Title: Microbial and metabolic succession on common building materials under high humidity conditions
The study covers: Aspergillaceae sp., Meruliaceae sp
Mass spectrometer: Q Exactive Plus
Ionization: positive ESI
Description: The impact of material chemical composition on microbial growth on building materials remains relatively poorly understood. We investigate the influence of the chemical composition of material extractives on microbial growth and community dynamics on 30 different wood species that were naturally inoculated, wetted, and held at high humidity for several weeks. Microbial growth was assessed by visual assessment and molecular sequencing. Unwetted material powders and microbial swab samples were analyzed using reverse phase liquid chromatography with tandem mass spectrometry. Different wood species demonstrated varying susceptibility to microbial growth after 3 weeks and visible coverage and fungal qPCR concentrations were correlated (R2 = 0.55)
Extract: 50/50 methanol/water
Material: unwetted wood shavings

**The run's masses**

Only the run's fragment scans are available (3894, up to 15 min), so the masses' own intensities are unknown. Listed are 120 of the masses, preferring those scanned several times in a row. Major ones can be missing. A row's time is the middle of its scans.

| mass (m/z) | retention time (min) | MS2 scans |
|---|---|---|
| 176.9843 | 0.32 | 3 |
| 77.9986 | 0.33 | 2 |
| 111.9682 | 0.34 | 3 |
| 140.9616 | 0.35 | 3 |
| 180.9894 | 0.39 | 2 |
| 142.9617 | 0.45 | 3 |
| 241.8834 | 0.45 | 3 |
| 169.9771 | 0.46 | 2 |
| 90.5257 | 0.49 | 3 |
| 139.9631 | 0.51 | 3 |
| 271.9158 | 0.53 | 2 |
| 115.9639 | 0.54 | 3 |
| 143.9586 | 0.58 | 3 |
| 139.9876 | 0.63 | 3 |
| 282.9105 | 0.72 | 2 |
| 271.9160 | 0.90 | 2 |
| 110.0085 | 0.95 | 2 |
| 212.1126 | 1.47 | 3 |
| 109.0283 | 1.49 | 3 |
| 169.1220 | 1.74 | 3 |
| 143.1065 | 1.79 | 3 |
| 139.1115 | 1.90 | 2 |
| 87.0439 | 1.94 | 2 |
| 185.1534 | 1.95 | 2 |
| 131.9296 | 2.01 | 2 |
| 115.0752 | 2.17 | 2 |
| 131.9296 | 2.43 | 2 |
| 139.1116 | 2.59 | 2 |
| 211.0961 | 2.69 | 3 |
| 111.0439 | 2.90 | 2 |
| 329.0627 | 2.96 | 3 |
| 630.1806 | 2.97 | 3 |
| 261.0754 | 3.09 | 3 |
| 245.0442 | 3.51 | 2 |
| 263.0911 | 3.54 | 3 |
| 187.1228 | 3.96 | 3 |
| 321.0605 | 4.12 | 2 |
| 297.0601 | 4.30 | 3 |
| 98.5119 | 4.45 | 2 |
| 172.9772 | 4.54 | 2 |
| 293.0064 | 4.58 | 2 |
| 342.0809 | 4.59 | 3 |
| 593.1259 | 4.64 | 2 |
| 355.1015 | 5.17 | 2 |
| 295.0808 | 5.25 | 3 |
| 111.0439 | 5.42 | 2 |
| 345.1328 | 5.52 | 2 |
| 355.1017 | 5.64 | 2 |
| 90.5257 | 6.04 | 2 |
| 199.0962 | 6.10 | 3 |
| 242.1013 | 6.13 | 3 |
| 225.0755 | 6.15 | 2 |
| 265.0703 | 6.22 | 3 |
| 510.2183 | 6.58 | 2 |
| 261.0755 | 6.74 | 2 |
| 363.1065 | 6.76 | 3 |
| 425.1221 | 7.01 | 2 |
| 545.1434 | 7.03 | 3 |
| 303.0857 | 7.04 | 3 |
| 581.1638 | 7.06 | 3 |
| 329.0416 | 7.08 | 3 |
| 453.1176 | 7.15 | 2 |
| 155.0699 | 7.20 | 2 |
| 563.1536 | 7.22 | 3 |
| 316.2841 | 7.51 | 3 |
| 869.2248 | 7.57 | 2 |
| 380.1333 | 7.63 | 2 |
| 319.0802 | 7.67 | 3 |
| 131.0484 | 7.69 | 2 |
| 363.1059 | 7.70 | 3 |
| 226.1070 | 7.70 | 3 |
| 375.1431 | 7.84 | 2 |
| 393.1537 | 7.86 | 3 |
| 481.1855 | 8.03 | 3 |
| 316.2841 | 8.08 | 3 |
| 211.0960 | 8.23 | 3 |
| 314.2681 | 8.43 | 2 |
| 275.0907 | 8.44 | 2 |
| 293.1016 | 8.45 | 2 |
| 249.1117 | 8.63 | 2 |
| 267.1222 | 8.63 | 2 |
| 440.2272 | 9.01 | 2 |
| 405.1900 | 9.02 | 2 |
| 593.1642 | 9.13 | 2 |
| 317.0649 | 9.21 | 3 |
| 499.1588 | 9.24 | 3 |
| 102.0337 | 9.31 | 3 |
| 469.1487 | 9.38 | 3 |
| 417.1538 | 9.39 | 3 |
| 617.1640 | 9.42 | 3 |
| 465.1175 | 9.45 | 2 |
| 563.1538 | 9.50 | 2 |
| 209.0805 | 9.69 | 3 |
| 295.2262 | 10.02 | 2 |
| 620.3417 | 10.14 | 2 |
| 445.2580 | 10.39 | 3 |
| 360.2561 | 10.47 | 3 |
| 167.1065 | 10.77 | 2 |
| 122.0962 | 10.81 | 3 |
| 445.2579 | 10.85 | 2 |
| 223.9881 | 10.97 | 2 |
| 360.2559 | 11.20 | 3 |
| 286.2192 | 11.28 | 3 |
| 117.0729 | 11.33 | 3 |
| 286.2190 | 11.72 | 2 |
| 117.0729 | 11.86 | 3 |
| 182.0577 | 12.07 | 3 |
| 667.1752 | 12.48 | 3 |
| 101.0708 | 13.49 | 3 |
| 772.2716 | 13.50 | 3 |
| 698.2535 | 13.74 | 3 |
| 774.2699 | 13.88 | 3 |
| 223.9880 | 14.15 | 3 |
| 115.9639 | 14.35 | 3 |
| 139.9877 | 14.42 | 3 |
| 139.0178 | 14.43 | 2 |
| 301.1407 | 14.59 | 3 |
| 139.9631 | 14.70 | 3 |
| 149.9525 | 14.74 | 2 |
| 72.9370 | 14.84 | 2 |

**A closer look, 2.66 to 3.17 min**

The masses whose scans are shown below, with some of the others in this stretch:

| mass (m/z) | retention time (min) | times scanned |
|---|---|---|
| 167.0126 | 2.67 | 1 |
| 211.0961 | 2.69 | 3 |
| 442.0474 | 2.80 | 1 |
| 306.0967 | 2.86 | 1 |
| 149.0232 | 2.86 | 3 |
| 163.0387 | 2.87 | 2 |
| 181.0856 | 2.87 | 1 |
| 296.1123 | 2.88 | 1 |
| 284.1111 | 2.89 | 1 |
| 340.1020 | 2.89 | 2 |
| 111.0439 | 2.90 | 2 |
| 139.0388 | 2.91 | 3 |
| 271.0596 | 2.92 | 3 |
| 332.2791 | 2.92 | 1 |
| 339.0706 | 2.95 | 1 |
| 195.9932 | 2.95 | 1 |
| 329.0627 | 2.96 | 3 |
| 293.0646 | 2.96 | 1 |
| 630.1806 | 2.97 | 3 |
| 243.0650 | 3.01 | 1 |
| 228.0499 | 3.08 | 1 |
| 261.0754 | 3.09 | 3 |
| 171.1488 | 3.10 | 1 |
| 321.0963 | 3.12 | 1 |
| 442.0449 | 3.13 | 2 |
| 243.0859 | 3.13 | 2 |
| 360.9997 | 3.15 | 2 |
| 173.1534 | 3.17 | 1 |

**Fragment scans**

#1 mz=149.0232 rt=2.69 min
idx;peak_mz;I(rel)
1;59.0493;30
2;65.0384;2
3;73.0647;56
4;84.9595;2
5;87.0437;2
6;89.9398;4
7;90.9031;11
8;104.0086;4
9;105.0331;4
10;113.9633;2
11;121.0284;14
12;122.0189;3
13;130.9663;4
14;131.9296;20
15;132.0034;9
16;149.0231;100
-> Ion formula probably C8H5O3+. May be an in-source fragment.

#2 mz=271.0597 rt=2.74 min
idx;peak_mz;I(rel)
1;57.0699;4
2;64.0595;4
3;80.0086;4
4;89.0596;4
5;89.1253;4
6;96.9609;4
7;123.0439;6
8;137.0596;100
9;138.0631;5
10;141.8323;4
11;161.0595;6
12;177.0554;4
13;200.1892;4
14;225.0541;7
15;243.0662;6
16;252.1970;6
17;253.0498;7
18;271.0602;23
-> The ion is C15H11O5+.

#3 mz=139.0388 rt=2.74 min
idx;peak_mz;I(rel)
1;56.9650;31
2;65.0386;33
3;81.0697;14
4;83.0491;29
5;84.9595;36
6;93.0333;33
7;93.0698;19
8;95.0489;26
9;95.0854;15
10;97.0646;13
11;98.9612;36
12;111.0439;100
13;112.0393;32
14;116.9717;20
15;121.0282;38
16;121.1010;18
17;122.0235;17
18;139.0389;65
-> The ion is C7H7O3+. Confidence 1.00.
Assigned peaks:
  65.0386 C5H5+ loss of C2H2O3
  83.0491 C5H7O+ loss of C2O2
  93.0333 C6H5O+ loss of CH2O2
  95.0489 C6H7O+ loss of CO2
  111.0439 C6H7O2+ loss of CO
  121.0282 C7H5O2+ loss of H2O
  139.0389 C7H7O3+ (precursor)

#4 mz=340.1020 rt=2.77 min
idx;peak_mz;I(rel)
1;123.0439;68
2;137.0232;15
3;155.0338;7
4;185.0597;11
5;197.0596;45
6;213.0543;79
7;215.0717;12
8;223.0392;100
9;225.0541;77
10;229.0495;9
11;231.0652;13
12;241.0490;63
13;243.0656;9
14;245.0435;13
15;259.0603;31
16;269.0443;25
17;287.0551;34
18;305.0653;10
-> C15H18NO8+; most likely C15H14O8 as [M+NH4]+. No structure assigned. Confidence 0.78.
Assigned peaks:
  123.0439 C7H7O2+
  137.0232 C7H5O3+
  155.0338 C7H7O4+ loss of C8H11NO4
  185.0597 C12H9O2+ loss of C3H9NO6
  197.0596 C13H9O2+
  213.0543 C13H9O3+
  225.0541 C14H9O3+
  229.0495 C13H9O4+
  231.0652 C13H11O4+ loss of C2H7NO4
  241.0490 C14H9O4+
  243.0656 C14H11O4+
  245.0435 C13H9O5+
  259.0603 C14H11O5+
  269.0443 C15H9O5+
  287.0551 C15H11O6+ loss of 2 H2O + NH3
  305.0653 C15H13O7+ loss of H2O + NH3

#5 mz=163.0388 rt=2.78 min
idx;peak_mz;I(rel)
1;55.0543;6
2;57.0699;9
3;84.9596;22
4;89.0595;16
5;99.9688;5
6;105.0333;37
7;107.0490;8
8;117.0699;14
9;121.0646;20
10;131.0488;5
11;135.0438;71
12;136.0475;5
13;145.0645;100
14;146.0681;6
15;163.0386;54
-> The ion is C9H7O3+.

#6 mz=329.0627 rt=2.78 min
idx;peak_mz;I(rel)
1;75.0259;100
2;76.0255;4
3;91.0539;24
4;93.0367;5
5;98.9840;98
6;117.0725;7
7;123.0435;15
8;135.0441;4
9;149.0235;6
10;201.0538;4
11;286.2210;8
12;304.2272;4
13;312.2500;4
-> Ion formula probably C15H14NaO7+. This ion alone may not settle the call. Confidence 0.76.
Assigned peaks:
  91.0539 C7H7+
  123.0435 C7H7O2+
  135.0441 C8H7O2+ loss of C7H7NaO5
  149.0235 C8H5O3+ loss of C7H9NaO4

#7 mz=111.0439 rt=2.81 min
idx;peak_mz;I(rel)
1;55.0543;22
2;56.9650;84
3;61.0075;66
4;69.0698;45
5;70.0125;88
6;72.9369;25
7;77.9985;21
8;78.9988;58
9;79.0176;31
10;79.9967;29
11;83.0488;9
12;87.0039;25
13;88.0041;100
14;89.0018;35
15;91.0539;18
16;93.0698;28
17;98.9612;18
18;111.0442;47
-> The ion is C6H7O2+. May be an in-source fragment. Much of the strong signal is not assigned to this ion.

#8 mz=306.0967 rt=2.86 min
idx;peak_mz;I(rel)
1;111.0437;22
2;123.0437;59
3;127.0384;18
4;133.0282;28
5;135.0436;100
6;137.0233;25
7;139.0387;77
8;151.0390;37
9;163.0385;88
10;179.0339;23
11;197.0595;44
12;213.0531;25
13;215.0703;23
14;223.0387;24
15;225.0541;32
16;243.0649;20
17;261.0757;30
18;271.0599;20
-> C15H16NO6+; most likely C15H12O6 as [M+NH4]+. No structure assigned. Confidence 0.84.
Assigned peaks:
  111.0437 C6H7O2+ loss of C9H9NO4
  123.0437 C7H7O2+ loss of C8H9NO4
  127.0384 C6H7O3+ loss of C9H9NO3
  133.0282 C8H5O2+ loss of C7H11NO4
  135.0436 C8H7O2+ loss of C7H9NO4
  137.0233 C7H5O3+ loss of C8H11NO3
  139.0387 C7H7O3+ loss of C8H9NO3
  151.0390 C8H7O3+ loss of C7H9NO3
  163.0385 C9H7O3+ loss of C6H9NO3
  179.0339 C9H7O4+ loss of C6H9NO2
  197.0595 C13H9O2+ loss of C2H7NO4
  215.0703 C13H11O3+ loss of C2H5NO3
  225.0541 C14H9O3+
  243.0649 C14H11O4+ loss of CH5NO2
  261.0757 C14H13O5+ loss of CH3NO
  271.0599 C15H11O5+ loss of H2O + NH3

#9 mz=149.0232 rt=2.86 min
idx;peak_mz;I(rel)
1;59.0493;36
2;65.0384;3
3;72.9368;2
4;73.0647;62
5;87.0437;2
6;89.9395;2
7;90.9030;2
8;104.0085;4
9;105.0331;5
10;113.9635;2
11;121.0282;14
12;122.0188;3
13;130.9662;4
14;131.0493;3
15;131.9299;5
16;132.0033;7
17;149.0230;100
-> Ion formula probably C8H5O3+. May be an in-source fragment.

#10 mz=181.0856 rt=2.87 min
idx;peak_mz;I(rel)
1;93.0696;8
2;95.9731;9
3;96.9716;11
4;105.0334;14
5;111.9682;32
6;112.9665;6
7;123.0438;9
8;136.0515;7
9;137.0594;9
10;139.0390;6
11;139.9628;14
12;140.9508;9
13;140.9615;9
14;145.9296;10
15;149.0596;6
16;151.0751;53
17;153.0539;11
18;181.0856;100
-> C10H13O3+; most likely C10H12O3 as [M+H]+. No structure assigned. Confidence 0.71.
Assigned peaks:
  93.0696 C7H9+ loss of C3H4O3
  105.0334 C7H5O+ loss of C3H8O2
  123.0438 C7H7O2+ loss of C3H6O
  136.0515 C8H8O2+•
  137.0594 C8H9O2+ loss of C2H4O
  139.0390 C7H7O3+ loss of C3H6
  149.0596 C9H9O2+ loss of CH4O
  151.0751 C9H11O2+ loss of CH2O
  153.0539 C8H9O3+ loss of C2H4
  181.0856 C10H13O3+ (precursor)

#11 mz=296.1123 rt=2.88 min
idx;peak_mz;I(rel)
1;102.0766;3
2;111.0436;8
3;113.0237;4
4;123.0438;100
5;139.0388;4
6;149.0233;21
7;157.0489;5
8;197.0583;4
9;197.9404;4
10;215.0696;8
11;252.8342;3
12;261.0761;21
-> C14H18NO6+; most likely C14H14O6 as [M+NH4]+. No structure assigned. Confidence 0.99.
Assigned peaks:
  111.0436 C6H7O2+ loss of C8H11NO4
  123.0438 C7H7O2+ loss of C7H11NO4
  149.0233 C8H5O3+ loss of C6H13NO3
  157.0489 C7H9O4+ loss of C7H9NO2
  215.0696 C13H11O3+
  261.0761 C14H13O5+ loss of H2O + NH3
Candidates for C14H14O6 [M+NH4]+, with the chance of each:
  0.17 O=C1C=CC(O)C(C(O)COC(=O)c2ccccc2)O1
  0.04 O=C1CC2C(COC(=O)c3ccccc3)OC(O)C2O1
  0.03 O=C1C=CCC(C(O)C(O)c2ccc3c(c2)OCO3)O1 (in silico)
  0.76 none of these

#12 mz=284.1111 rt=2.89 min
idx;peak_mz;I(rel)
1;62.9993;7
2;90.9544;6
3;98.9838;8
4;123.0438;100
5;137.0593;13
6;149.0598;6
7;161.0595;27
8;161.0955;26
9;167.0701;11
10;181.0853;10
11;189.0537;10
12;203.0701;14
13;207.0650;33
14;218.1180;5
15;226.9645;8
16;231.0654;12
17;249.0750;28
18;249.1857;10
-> Neutral losses: H2O + NH3 to 249.0750. Fragments with one fitting formula: 123.0438 C7H7O2+. No confident formula. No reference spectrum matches.

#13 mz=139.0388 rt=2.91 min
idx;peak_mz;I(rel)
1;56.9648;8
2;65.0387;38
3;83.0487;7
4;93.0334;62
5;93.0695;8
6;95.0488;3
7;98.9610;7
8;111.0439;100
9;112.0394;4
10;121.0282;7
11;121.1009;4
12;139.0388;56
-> Tentatively 3,4-Dihydroxybenzaldehyde, O=Cc1ccc(O)c(O)c1 or a related isomer (C7H6O3, [M+H]+). Confidence 0.60.
Assigned peaks:
  65.0387 C5H5+ loss of C2H2O3
  83.0487 C5H7O+ loss of C2O2
  93.0334 C6H5O+ loss of CH2O2
  111.0439 C6H7O2+ loss of CO
  121.0282 C7H5O2+ loss of H2O
  139.0388 C7H7O3+ (precursor)
Candidates for C7H6O3 [M+H]+, with the chance of each:
  0.30 3,4-Dihydroxybenzaldehyde, O=Cc1ccc(O)c(O)c1
  0.06 2,3-Dihydroxybenzaldehyde, O=Cc1cccc(O)c1O
  0.04 2,5-Dihydroxybenzaldehyde, O=Cc1cc(O)ccc1O
  0.60 none of these

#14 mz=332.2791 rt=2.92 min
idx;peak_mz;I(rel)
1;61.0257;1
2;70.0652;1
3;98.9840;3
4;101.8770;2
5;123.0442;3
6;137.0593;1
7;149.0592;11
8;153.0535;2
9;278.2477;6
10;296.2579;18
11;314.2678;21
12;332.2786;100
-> C18H38NO4+; most likely C18H37NO4 as [M+H]+. No structure assigned. Confidence 0.87.
Assigned peaks:
  70.0652 C4H8N+
  123.0442 C7H7O2+
  137.0593 C8H9O2+
  278.2477 C18H32NO+ loss of 3 H2O
  296.2579 C18H34NO2+ loss of 2 H2O
  314.2678 C18H36NO3+ loss of H2O
  332.2786 C18H38NO4+ (precursor)

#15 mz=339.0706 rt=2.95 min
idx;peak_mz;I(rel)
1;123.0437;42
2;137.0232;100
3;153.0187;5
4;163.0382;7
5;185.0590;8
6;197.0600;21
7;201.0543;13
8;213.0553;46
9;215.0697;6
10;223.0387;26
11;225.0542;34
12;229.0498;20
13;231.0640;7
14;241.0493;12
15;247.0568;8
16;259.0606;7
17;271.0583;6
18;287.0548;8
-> Ion formula probably C15H15O9+. Confidence 0.84.
Assigned peaks:
  123.0437 C7H7O2+
  137.0232 C7H5O3+
  153.0187 C7H5O4+ loss of C8H10O5
  163.0382 C9H7O3+ loss of C6H8O6
  185.0590 C12H9O2+ loss of C3H6O7
  197.0600 C13H9O2+ loss of C2H6O7
  201.0543 C12H9O3+ loss of C3H6O6
  215.0697 C13H11O3+ loss of C2H4O6
  225.0542 C14H9O3+
  229.0498 C13H9O4+ loss of C2H6O5
  231.0640 C13H11O4+ loss of C2H4O5
  241.0493 C14H9O4+
  259.0606 C14H11O5+ loss of CH4O4

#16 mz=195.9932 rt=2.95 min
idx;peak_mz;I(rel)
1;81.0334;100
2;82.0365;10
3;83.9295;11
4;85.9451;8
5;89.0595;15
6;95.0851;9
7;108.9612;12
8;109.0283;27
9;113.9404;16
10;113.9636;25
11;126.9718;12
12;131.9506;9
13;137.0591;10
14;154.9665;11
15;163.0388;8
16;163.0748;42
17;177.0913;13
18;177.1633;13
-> No confident formula. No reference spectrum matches.

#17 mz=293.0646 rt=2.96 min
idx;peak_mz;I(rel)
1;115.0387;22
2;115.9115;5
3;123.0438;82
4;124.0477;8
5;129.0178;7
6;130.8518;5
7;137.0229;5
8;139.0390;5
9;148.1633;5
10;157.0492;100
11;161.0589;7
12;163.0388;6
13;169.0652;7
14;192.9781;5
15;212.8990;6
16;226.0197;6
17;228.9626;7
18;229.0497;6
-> C14H13O7+; most likely C14H12O7 as [M+H]+. No structure assigned. Confidence 0.87.
Assigned peaks:
  115.0387 C5H7O3+ loss of C9H6O4
  123.0438 C7H7O2+ loss of C7H6O5
  129.0178 C5H5O4+ loss of C9H8O3
  137.0229 C7H5O3+ loss of C7H8O4
  139.0390 C7H7O3+ loss of C7H6O4
  157.0492 C7H9O4+ loss of C7H4O3
  161.0589 C10H9O2+ loss of C4H4O5
  163.0388 C9H7O3+ loss of C5H6O4
  169.0652 C12H9O+ loss of C2H4O6
  229.0497 C13H9O4+ loss of CH2O2 + H2O

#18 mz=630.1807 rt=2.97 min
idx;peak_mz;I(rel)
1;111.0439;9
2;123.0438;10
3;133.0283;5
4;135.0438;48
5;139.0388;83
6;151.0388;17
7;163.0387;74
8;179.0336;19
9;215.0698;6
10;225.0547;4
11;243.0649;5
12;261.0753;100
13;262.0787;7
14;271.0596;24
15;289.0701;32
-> C30H32NO14+; most likely C30H28O14 as [M+NH4]+. No structure assigned. Confidence 0.93.
Assigned peaks:
  111.0439 C6H7O2+
  123.0438 C7H7O2+
  133.0283 C8H5O2+
  135.0438 C8H7O2+
  139.0388 C7H7O3+
  151.0388 C8H7O3+
  163.0387 C9H7O3+
  179.0336 C9H7O4+
  215.0698 C13H11O3+
  243.0649 C14H11O4+
  261.0753 C14H13O5+
  271.0596 C15H11O5+
  289.0701 C15H13O6+

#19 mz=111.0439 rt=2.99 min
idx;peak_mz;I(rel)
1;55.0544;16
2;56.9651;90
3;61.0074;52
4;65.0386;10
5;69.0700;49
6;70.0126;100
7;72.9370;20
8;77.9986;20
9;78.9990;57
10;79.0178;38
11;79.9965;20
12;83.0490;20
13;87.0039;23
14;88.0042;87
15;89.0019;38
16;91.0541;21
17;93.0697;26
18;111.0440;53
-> The ion is C6H7O2+. May be an in-source fragment. Much of the strong signal is not assigned to this ion.

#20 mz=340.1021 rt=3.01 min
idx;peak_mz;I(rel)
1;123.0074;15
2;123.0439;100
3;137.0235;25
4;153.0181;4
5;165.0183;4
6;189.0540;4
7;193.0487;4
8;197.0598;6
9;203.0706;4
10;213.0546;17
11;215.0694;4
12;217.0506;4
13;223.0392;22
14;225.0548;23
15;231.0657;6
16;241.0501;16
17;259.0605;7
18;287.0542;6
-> C15H18NO8+; most likely C15H14O8 as [M+NH4]+. No structure assigned. Confidence 0.78.
Assigned peaks:
  123.0439 C7H7O2+
  137.0235 C7H5O3+
  153.0181 C7H5O4+ loss of C8H13NO4
  197.0598 C13H9O2+
  203.0706 C12H11O3+ loss of C3H7NO5
  213.0546 C13H9O3+
  225.0548 C14H9O3+
  231.0657 C13H11O4+ loss of C2H7NO4
  241.0501 C14H9O4+
  259.0605 C14H11O5+
  287.0542 C15H11O6+ loss of 2 H2O + NH3

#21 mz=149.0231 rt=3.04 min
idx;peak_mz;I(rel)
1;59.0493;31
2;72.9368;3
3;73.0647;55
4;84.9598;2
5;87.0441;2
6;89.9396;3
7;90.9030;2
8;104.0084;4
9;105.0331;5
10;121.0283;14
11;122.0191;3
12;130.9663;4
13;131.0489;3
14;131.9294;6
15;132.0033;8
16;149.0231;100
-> Ion formula probably C8H5O3+. The call may need more than this one scan.

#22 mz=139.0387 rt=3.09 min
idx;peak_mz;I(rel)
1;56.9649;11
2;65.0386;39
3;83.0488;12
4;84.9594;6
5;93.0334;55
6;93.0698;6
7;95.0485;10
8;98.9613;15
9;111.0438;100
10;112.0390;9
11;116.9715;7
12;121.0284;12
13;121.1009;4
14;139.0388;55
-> [M+H]+ of C7H6O3; best candidate, uncertain: 3,4-Dihydroxybenzaldehyde, O=Cc1ccc(O)c(O)c1. Confidence 0.60.
Assigned peaks:
  65.0386 C5H5+ loss of C2H2O3
  83.0488 C5H7O+ loss of C2O2
  93.0334 C6H5O+ loss of CH2O2
  95.0485 C6H7O+ loss of CO2
  111.0438 C6H7O2+ loss of CO
  121.0284 C7H5O2+ loss of H2O
  139.0388 C7H7O3+ (precursor)
Candidates for C7H6O3 [M+H]+, with the chance of each:
  0.60 3,4-Dihydroxybenzaldehyde, O=Cc1ccc(O)c(O)c1
  0.06 2,3-Dihydroxybenzaldehyde, O=Cc1cccc(O)c1O
  0.04 2,5-Dihydroxybenzaldehyde, O=Cc1cc(O)ccc1O
  0.30 none of these

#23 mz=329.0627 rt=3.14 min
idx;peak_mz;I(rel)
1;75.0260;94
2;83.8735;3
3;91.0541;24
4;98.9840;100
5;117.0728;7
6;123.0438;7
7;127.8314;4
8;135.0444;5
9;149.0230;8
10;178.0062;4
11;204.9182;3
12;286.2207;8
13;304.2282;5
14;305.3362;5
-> The ion is C15H14NaO7+. This ion alone may not settle the call. Confidence 0.96.
Assigned peaks:
  91.0541 C7H7+
  123.0438 C7H7O2+
  135.0444 C8H7O2+ loss of C7H7NaO5
  149.0230 C8H5O3+ loss of C7H9NaO4

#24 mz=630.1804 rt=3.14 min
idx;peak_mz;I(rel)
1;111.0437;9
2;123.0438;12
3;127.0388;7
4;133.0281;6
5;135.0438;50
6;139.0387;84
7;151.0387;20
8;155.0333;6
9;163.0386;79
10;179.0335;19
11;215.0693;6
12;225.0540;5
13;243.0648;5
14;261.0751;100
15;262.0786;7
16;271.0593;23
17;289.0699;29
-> C30H32NO14+; most likely C30H28O14 as [M+NH4]+. No structure assigned. Confidence 0.93.
Assigned peaks:
  111.0437 C6H7O2+
  123.0438 C7H7O2+
  127.0388 C6H7O3+
  133.0281 C8H5O2+
  135.0438 C8H7O2+
  139.0387 C7H7O3+
  151.0387 C8H7O3+
  155.0333 C7H7O4+
  163.0386 C9H7O3+
  179.0335 C9H7O4+
  215.0693 C13H11O3+
  225.0540 C14H9O3+
  243.0648 C14H11O4+
  261.0751 C14H13O5+
  271.0593 C15H11O5+
  289.0699 C15H13O6+

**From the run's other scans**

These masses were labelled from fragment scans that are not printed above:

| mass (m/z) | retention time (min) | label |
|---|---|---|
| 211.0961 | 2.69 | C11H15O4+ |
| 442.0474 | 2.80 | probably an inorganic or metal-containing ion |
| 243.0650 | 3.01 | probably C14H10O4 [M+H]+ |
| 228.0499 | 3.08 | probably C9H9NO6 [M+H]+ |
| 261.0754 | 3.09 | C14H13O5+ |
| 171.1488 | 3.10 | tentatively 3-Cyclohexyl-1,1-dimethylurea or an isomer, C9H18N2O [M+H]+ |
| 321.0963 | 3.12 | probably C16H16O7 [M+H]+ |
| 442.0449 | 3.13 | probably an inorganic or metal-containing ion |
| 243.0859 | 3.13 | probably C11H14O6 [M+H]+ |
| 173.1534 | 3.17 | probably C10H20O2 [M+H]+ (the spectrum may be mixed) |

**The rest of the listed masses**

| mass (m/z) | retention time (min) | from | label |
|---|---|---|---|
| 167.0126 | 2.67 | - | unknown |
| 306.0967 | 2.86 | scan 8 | probably C15H12O6 [M+NH4]+ |
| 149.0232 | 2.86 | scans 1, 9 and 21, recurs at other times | tentatively C8H5O3+ (perhaps background, or a peak's tail) |
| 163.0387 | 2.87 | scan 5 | probably C9H7O3+ |
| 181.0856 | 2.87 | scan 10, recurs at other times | probably C10H12O3 [M+H]+ (perhaps background, or a peak's tail) |
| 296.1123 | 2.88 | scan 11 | probably C14H14O6 [M+NH4]+ |
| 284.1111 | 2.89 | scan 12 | unknown |
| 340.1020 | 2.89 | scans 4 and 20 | probably C15H14O8 [M+NH4]+ |
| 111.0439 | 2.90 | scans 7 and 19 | probably C6H7O2+ (the spectrum may be mixed) |
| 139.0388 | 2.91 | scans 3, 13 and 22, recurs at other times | tentatively 3,4-Dihydroxybenzaldehyde or an isomer, C7H6O3 [M+H]+ (perhaps background, or a peak's tail) |
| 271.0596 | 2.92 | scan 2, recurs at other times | probably C15H11O5+ (perhaps background, or a peak's tail) |
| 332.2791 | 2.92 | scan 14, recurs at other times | probably C18H37NO4 [M+H]+ (perhaps background, or a peak's tail) |
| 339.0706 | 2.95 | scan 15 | tentatively C15H15O9+ |
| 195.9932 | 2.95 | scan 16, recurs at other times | unknown (perhaps background, or a peak's tail) |
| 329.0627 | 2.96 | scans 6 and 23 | tentatively C15H14NaO7+ |
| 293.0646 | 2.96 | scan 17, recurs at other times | probably C14H12O7 [M+H]+ (perhaps background, or a peak's tail) |
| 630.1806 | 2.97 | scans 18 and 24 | probably C30H28O14 [M+NH4]+ |
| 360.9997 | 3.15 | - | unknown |